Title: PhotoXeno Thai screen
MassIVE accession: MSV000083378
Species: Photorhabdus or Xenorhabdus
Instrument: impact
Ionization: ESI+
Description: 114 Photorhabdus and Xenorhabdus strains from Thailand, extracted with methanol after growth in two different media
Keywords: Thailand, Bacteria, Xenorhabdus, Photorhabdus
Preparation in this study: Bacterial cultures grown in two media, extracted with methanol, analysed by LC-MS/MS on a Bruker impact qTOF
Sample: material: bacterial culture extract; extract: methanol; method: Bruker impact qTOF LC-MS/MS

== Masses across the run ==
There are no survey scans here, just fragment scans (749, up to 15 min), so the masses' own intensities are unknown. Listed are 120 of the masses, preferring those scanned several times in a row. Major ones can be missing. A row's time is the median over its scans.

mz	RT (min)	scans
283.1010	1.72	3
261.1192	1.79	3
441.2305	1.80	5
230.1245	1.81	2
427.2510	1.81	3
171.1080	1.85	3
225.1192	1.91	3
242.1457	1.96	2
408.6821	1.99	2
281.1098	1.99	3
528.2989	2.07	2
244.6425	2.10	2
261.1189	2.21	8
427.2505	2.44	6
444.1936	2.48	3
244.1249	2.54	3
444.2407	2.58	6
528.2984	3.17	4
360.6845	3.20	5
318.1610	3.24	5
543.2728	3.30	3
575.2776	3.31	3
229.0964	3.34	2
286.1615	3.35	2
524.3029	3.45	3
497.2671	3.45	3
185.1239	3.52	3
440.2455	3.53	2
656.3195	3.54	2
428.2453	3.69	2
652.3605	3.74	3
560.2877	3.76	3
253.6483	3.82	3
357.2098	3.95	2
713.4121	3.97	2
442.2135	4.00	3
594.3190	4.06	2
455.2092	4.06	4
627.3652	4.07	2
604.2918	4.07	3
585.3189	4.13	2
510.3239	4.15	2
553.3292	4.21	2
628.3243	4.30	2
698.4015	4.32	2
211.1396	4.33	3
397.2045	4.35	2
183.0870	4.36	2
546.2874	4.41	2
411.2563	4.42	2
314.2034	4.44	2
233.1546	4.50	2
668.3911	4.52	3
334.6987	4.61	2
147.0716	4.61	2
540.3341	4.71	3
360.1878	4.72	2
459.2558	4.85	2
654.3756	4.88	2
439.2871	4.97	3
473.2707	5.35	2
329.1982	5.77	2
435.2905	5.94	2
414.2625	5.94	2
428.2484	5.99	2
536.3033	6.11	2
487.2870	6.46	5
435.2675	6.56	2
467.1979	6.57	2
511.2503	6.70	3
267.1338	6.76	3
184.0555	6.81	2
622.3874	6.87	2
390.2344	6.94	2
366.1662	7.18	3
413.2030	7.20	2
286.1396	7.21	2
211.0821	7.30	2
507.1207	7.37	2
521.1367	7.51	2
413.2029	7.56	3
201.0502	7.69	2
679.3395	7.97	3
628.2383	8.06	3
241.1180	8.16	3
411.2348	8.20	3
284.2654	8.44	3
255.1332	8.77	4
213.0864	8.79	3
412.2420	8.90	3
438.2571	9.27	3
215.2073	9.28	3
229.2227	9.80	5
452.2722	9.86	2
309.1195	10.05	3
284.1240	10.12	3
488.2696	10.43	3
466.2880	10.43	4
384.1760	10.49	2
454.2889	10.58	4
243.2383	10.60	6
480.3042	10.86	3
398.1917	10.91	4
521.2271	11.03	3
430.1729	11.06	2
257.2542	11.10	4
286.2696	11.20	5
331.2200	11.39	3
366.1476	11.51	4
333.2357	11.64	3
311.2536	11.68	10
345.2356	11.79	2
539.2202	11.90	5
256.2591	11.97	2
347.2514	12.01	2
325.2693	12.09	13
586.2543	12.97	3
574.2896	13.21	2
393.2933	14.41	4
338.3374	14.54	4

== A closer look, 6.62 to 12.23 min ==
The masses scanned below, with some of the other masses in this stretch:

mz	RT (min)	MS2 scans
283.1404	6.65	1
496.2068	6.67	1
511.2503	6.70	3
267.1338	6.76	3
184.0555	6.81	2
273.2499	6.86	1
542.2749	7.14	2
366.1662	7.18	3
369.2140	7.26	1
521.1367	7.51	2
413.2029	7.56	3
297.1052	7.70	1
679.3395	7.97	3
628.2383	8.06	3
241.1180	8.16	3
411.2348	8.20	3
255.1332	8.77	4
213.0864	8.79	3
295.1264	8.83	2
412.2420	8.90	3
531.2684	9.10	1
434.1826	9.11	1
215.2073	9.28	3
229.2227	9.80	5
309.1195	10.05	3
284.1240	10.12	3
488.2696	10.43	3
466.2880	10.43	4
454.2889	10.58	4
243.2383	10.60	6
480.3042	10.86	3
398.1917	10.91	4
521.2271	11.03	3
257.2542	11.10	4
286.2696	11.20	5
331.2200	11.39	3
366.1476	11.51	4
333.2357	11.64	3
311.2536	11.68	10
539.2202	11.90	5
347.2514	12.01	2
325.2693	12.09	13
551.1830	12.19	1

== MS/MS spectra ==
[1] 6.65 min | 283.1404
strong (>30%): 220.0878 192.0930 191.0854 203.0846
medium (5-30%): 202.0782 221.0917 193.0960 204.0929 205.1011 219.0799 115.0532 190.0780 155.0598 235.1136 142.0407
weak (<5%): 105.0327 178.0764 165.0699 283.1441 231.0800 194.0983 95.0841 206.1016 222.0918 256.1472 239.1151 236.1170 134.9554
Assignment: Likely calcium adduct ion: CaC10H27O6+. (p = 0.76)

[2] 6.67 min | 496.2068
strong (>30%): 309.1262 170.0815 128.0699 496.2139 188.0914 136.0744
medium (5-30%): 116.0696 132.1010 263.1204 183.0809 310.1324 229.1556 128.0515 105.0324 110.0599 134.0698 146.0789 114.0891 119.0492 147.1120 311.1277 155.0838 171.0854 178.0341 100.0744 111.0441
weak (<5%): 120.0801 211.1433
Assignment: By mass alone: 146.0789 C6H12NO3+, 116.0696 C5H10NO2+.

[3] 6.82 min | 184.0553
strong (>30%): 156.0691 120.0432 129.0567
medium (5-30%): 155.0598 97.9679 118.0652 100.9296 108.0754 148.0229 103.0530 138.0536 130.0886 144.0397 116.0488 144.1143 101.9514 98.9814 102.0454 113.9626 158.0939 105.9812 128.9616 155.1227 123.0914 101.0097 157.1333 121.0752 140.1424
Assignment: Unassigned.

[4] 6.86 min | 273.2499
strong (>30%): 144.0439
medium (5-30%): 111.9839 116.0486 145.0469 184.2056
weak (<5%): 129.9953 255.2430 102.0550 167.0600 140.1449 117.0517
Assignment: Ion formula probably C15H33N2O2+. A better scan would help confirm this.

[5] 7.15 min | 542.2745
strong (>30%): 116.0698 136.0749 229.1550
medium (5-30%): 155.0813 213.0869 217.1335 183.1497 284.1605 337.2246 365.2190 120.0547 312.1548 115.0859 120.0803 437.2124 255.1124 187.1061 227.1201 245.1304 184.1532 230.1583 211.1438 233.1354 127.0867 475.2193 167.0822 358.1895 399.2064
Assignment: By mass alone: 116.0698 C5H10NO2+, 115.0859 C5H11N2O+.

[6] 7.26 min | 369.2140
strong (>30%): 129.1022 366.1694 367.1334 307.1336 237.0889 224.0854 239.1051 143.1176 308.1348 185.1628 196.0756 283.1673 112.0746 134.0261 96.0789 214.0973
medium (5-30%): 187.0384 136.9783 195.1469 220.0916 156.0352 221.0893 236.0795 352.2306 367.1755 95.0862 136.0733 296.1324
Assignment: By mass alone: 95.0862 C7H11+.

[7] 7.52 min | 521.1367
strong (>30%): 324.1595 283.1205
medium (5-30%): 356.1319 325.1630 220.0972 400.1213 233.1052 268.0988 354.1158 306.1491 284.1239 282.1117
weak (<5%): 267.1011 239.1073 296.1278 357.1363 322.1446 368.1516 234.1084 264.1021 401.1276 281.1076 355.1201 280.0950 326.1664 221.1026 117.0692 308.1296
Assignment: Tentative formulas, best first: C23H25N2O12+, score 0.17.

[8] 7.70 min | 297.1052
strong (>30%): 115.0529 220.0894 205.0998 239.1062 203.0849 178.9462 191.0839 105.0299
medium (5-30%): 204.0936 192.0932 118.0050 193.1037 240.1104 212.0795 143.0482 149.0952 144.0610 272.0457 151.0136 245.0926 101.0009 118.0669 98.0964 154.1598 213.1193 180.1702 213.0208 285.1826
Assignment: By mass alone: 98.0964 C6H12N+.

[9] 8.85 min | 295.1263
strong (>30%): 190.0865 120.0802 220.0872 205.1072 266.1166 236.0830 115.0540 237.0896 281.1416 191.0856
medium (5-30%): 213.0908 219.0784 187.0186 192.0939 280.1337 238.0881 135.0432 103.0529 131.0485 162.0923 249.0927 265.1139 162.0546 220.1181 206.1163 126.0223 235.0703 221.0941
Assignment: Ion C14H19N2O5+, likely [M+H]+ of C14H18N2O5; structure open.

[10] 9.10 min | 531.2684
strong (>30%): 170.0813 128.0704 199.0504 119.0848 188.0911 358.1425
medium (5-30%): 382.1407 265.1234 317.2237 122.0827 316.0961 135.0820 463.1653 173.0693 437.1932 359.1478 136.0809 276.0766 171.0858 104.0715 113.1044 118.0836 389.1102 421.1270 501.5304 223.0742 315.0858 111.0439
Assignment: By mass alone: 118.0836 C5H12NO2+, 104.0715 C4H10NO2+.

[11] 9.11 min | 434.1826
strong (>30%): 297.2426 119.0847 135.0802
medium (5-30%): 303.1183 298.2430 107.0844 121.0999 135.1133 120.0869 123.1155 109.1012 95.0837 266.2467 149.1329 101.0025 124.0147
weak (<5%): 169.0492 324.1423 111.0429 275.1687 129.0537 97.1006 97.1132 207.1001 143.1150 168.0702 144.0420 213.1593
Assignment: By mass alone: 149.1329 C11H17+, 109.1012 C8H13+.

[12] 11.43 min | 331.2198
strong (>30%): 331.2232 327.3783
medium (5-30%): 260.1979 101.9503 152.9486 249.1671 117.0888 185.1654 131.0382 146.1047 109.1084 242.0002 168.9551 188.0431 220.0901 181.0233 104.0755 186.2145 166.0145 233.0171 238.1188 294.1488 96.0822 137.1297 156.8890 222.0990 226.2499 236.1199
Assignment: Neutral losses: C6H10O4 to 185.1654.

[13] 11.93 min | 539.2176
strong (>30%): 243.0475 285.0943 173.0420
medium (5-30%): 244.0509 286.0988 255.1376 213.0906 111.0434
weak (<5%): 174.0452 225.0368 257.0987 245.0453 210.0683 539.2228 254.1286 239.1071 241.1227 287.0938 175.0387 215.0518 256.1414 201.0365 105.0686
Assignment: Ion formula probably C34H35O4S+. (p = 0.67).
Peak assignments:
111.0434 C6H7O2+
173.0420 C11H9S+
225.0368 C14H9OS+
243.0475 C14H11O2S+
257.0987 C16H17OS+
285.0943 C17H17O2S+
539.2228 C34H35O4S+ precursor

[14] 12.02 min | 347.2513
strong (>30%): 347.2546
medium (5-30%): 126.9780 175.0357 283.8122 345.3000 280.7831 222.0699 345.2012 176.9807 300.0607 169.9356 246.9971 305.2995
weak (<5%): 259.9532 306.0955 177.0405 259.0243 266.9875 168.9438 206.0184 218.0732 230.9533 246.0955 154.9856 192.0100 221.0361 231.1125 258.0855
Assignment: Composition C20H36NaO3+; not identified further. Another ion of the same compound would help confirm this.

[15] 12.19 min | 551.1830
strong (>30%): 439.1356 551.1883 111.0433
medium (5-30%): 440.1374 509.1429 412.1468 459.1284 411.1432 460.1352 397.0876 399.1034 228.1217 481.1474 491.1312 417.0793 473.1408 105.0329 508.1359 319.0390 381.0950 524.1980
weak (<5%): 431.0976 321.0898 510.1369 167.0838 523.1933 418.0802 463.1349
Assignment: Tentative formulas, best first: C25H31N2O12+, score 0.09.

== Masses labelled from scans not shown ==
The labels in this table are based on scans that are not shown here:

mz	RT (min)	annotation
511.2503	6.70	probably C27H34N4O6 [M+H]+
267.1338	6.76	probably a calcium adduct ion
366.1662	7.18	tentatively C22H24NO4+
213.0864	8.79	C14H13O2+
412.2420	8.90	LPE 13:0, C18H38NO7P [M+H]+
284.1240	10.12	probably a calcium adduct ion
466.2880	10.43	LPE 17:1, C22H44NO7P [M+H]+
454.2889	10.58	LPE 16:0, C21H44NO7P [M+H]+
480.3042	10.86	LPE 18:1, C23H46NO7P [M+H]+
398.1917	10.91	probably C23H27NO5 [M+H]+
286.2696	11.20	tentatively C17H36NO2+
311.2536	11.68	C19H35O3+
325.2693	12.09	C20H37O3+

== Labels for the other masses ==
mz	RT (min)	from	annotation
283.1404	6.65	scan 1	probably a calcium adduct ion
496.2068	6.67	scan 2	not assigned
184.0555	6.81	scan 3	not assigned
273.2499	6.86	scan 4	tentatively C15H33N2O2+
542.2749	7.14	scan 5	not assigned
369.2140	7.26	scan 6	not assigned
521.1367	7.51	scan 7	not assigned
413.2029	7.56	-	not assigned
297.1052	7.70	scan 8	not assigned
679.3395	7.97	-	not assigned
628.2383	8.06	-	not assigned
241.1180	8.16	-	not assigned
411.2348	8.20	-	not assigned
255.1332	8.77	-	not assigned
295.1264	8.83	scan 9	probably C14H18N2O5 [M+H]+
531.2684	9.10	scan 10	not assigned
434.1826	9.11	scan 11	not assigned
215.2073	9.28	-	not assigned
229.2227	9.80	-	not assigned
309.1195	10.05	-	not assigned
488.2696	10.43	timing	probably [M+Na]+ of the molecule that gives 466.2880 (LPE 17:1)
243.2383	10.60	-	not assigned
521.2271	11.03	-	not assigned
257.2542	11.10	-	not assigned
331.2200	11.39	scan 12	not assigned
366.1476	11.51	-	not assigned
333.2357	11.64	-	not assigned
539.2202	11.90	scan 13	tentatively C34H35O4S+
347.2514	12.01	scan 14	probably C20H36NaO3+
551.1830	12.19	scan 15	not assigned

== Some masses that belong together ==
- At 10.43 min, 2 masses probably come from one molecule, LPE 17:1 (C22H44NO7P): 466.2880 [M+H]+ and 488.2696 [M+Na]+.